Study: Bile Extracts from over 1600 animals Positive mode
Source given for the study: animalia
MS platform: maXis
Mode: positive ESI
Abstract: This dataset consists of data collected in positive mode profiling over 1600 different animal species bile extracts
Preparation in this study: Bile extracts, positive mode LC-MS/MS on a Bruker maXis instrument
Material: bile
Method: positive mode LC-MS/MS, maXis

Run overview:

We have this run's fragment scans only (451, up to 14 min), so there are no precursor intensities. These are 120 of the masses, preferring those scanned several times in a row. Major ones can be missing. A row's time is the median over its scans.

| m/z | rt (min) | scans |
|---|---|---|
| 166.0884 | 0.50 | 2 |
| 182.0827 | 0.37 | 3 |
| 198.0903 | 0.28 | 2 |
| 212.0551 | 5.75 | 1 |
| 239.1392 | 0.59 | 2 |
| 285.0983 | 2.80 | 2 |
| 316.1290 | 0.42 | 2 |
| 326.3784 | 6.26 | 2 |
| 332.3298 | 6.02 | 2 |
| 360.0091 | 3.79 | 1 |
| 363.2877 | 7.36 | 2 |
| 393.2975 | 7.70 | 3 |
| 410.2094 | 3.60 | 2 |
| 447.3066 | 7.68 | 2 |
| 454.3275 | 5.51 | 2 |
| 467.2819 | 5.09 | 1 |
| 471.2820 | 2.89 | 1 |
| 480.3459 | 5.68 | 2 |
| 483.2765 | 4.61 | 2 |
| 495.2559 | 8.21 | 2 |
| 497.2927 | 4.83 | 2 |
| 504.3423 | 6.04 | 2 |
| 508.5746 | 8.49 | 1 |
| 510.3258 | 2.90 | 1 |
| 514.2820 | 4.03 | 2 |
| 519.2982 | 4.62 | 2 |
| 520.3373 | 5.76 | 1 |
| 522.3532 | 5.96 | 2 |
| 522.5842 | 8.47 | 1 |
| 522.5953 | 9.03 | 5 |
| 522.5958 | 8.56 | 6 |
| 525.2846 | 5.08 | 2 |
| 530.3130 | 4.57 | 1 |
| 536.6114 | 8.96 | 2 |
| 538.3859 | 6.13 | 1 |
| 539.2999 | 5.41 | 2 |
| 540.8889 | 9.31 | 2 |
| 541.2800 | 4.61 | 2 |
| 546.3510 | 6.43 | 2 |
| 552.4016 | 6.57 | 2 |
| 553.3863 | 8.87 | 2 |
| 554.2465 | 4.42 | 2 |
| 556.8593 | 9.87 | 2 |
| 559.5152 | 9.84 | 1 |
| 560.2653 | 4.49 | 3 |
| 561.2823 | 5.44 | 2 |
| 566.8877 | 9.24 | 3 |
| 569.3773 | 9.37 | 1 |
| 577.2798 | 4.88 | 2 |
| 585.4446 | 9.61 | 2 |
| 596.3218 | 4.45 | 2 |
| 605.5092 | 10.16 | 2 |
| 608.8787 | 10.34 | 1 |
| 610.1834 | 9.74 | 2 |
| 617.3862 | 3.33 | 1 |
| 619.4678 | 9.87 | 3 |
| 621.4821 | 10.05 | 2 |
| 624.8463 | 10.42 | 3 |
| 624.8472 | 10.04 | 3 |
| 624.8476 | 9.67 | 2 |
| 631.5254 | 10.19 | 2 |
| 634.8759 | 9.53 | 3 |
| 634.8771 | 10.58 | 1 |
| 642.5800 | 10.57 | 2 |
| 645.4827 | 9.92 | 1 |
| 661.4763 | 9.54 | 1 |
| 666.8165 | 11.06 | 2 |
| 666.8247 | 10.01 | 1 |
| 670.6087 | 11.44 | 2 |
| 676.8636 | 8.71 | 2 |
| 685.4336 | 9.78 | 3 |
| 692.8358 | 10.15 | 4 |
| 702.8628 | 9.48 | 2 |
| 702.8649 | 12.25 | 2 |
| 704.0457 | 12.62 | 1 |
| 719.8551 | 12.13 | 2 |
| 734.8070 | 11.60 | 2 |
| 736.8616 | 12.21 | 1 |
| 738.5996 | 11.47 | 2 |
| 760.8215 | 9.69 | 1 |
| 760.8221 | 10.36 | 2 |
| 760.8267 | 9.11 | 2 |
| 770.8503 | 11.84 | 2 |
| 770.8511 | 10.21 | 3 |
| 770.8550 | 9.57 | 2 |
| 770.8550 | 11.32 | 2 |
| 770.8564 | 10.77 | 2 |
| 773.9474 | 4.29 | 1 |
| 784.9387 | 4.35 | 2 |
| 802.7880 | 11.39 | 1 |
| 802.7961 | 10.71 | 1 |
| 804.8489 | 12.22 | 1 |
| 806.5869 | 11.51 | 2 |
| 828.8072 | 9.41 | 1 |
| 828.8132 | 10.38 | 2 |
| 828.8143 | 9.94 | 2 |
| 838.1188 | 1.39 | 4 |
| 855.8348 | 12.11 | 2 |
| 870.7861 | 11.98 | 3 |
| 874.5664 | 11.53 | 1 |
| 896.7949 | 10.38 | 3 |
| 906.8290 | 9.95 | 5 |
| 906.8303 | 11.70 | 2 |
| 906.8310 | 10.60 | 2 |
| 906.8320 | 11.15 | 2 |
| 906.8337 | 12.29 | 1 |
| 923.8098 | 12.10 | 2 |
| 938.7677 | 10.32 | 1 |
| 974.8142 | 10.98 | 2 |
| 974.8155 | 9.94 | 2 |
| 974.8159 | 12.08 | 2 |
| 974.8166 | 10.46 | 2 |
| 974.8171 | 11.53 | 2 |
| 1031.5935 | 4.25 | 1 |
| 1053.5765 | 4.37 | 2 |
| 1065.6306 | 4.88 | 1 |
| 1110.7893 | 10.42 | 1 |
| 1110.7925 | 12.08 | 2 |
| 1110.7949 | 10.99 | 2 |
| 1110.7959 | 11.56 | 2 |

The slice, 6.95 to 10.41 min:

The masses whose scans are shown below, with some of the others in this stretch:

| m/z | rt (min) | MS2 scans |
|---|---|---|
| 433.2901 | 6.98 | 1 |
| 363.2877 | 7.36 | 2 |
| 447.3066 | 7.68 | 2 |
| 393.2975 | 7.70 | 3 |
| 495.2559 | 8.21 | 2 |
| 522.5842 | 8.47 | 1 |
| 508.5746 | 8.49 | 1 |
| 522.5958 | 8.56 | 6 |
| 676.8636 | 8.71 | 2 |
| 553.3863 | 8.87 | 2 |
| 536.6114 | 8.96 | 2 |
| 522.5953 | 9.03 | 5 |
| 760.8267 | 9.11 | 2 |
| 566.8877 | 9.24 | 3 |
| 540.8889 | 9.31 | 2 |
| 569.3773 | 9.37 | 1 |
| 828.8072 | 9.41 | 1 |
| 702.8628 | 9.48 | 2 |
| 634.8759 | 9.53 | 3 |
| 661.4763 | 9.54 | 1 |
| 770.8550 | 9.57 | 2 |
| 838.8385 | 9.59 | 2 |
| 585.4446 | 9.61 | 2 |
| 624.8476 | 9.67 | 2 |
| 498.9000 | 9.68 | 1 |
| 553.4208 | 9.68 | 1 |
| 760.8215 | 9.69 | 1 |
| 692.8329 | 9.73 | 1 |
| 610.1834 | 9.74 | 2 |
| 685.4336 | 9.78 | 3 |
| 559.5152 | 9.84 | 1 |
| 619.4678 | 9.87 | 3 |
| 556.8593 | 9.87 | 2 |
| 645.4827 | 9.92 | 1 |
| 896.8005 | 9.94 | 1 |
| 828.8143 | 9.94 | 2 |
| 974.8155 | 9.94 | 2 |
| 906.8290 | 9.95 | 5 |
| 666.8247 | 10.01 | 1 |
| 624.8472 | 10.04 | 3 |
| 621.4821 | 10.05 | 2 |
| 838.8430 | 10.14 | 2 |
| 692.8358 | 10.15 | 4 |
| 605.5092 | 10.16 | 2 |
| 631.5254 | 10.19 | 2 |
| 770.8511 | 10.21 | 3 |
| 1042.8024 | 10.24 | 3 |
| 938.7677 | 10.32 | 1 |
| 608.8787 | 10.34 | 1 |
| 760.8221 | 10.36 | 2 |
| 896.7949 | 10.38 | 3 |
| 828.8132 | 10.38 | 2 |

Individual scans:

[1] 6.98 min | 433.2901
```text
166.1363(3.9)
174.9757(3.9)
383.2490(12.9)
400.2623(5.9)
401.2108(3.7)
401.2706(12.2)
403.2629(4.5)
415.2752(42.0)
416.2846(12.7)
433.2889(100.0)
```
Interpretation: Best ion formula, uncertain: C24H42NaO5+. May be an in-source fragment.

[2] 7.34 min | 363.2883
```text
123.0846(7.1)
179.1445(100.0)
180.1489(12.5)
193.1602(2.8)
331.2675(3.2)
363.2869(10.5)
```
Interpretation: [M+H]+ of C23H38O3; a weak lead is methyl 11-(3,4-dimethyl-5-pentylfuran-2-yl)undec-10-enoate, CCCCCc1oc(C=CCCCCCCCCC(=O)OC)c(C)c1C or something close to it. A better scan would help confirm this. Estimated probability 0.51.
Peak formulas, by exact mass:
179.1445 C12H19O+ (loss of C11H20O2)
363.2869 precursor

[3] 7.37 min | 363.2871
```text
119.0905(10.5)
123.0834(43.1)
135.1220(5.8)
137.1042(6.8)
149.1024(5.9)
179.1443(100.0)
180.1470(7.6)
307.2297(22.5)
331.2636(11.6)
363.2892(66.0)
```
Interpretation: C23H39O3+; most likely C23H38O3 as [M+H]+. No structure assigned. A better scan would help confirm this. Estimated probability 0.84.
Peak formulas, by exact mass:
179.1443 C12H19O+ (loss of C11H20O2)
331.2636 C22H35O2+ (loss of CH4O)
363.2892 precursor
Possible structures for C23H38O3 [M+H]+ (probability):
methyl 11-(3,4-dimethyl-5-pentylfuran-2-yl)undec-10-enoate, CCCCCc1oc(C=CCCCCCCCCC(=O)OC)c(C)c1C 0.45
not listed 0.55

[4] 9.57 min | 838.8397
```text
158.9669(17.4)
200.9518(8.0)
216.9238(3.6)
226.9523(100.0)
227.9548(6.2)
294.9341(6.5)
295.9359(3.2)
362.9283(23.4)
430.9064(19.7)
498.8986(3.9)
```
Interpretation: Likely salt cluster ion. Estimated probability 0.89.

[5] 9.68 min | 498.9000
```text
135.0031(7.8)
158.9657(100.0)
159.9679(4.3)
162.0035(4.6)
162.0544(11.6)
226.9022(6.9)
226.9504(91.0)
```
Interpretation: Likely salt cluster ion. A better scan would help confirm this. Estimated probability 0.78.

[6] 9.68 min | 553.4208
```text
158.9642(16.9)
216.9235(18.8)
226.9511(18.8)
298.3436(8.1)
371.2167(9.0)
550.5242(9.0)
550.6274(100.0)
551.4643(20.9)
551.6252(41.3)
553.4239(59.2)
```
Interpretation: Best ion formula, uncertain: C34H58NaO4+. A better scan would help confirm this. Some main peaks are unassigned, so the spectrum may be mixed.

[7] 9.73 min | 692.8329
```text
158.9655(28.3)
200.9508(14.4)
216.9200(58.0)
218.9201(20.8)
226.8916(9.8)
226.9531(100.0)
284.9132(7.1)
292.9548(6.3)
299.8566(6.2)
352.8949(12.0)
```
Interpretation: Likely inorganic or metal-containing ion. Estimated probability 0.80.

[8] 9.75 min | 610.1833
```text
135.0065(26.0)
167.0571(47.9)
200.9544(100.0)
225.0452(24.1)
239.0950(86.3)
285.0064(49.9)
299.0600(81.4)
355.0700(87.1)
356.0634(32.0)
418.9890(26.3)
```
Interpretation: Likely siloxane background ion. Estimated probability 0.95.

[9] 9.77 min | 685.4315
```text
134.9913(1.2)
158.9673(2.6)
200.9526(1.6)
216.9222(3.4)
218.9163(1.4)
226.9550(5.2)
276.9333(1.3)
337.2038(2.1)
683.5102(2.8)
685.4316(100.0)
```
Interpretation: The ion is C42H63NaO4P+. Another ion of the same compound would help confirm this.

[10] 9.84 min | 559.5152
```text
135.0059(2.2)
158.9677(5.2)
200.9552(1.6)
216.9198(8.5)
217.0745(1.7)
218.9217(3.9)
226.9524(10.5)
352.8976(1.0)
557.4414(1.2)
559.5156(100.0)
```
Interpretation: Likely inorganic or metal-containing ion. Estimated probability 0.80.

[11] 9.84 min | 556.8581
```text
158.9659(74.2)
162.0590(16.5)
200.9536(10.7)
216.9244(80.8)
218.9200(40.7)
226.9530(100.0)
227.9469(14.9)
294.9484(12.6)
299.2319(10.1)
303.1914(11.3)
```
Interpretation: Likely inorganic or metal-containing ion. Estimated probability 0.80.

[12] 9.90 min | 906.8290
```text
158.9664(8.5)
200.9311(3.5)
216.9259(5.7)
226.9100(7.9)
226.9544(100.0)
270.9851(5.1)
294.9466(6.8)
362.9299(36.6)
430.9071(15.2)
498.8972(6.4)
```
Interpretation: Likely salt cluster ion. A better scan would help confirm this. Estimated probability 0.79.

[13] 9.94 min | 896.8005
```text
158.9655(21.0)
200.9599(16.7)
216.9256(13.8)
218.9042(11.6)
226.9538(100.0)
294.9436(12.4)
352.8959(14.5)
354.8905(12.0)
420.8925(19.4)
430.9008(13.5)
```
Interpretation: Likely salt cluster ion: C12H12O24ClNa14+. A better scan would help confirm this. Estimated probability 0.84.

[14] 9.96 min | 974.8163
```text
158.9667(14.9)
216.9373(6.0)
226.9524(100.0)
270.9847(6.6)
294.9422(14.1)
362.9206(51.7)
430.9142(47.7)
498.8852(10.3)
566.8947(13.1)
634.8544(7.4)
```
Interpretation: Best ion formula, uncertain: C63H108NO6+. A better scan would help confirm this. Some main peaks are unassigned, so the spectrum may be mixed.

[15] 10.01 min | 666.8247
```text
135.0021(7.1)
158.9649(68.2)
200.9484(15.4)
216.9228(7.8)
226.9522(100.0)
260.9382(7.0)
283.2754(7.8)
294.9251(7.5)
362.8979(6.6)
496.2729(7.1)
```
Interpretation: Likely inorganic or metal-containing ion. Estimated probability 0.80.

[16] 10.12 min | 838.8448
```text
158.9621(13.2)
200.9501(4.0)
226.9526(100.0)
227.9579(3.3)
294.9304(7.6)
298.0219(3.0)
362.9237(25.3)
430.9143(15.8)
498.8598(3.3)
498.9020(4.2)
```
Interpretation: Likely salt cluster ion: C12H8O20F6Na11+. Estimated probability 0.89.

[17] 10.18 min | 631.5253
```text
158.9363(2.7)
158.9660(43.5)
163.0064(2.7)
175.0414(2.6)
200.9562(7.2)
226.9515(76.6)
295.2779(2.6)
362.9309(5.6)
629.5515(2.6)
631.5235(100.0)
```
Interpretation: Likely inorganic or metal-containing ion. A better scan would help confirm this. Estimated probability 0.78.

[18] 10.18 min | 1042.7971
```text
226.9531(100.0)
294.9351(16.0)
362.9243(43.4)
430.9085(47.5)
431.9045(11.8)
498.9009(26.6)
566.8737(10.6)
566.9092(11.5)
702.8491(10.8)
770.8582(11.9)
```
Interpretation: Best ion formula, uncertain: C64H109NNaO8+. Another ion of the same compound would help confirm this. Some main peaks are unassigned, so the spectrum may be mixed.

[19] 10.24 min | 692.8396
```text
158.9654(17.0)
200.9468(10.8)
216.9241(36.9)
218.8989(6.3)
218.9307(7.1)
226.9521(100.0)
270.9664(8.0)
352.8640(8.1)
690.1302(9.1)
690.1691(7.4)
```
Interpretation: Likely inorganic or metal-containing ion. Estimated probability 0.80.

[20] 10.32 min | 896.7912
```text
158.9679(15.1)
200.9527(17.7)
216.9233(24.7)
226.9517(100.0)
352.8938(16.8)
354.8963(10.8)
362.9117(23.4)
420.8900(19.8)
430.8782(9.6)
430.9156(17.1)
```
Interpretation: Likely salt cluster ion: C12H12O24ClNa14+. A better scan would help confirm this. Estimated probability 0.84.

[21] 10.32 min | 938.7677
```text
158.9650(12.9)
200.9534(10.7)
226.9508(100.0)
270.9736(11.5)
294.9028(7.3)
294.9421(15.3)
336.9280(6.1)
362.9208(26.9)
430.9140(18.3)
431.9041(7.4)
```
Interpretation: Likely salt cluster ion: C10H17O27P2Na10K2+. A better scan would help confirm this. Estimated probability 0.67.

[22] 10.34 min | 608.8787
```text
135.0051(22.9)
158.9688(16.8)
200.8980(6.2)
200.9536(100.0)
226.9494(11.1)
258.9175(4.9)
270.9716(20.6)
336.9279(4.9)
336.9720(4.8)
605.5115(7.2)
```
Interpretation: Likely inorganic or metal-containing ion. Estimated probability 0.80.

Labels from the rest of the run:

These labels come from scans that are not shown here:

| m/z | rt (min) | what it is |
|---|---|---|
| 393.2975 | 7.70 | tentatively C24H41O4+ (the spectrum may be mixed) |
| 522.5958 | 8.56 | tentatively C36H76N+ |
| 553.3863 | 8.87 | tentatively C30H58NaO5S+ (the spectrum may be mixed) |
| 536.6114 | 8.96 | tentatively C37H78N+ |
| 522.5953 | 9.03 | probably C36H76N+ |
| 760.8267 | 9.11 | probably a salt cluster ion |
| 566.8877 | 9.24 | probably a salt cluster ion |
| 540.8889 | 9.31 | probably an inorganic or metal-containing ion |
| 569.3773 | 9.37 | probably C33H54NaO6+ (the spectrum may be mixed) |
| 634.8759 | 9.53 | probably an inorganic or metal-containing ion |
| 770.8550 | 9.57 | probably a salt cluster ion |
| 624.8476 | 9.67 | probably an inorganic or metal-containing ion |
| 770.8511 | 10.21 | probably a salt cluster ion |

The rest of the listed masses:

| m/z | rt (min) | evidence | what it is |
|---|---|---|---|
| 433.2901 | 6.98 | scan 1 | tentatively C24H42NaO5+ |
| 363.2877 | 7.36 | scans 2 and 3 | tentatively methyl 11-(3,4-dimethyl-5-pentylfuran-2-yl)undec-10-enoate or an isomer, C23H38O3 [M+H]+ |
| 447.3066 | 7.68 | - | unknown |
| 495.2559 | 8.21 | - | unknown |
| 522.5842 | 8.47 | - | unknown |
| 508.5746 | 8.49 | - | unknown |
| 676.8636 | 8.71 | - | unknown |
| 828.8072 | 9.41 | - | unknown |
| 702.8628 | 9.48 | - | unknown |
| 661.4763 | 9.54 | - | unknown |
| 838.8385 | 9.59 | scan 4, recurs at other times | probably a salt cluster ion (perhaps background, or a peak's tail) |
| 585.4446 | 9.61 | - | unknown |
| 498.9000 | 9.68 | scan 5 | probably a salt cluster ion |
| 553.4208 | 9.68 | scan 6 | tentatively C34H58NaO4+ (the spectrum may be mixed) |
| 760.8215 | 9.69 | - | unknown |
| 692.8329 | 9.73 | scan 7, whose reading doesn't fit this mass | unknown |
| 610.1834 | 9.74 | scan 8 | probably a siloxane background ion |
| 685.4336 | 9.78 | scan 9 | probably C42H63NaO4P+ |
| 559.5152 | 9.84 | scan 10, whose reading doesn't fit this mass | unknown |
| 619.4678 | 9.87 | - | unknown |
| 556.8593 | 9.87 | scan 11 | probably an inorganic or metal-containing ion |
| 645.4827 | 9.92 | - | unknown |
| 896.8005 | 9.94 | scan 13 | probably a salt cluster ion |
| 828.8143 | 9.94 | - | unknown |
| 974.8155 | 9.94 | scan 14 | tentatively C63H108NO6+ (the spectrum may be mixed) |
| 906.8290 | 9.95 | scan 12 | probably a salt cluster ion |
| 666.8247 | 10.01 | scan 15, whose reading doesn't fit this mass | unknown |
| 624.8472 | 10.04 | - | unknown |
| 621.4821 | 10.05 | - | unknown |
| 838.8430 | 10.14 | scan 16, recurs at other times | probably a salt cluster ion (perhaps background, or a peak's tail) |
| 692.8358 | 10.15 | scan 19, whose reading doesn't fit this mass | unknown |
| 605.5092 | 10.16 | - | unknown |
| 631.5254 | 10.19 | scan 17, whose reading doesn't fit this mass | unknown |
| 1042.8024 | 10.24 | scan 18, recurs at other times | tentatively C64H109NNaO8+ (the spectrum may be mixed) (perhaps background, or a peak's tail) |
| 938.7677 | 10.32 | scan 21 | probably a salt cluster ion |
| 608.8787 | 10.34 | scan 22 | probably an inorganic or metal-containing ion |
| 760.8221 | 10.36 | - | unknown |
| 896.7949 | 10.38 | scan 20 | probably a salt cluster ion |
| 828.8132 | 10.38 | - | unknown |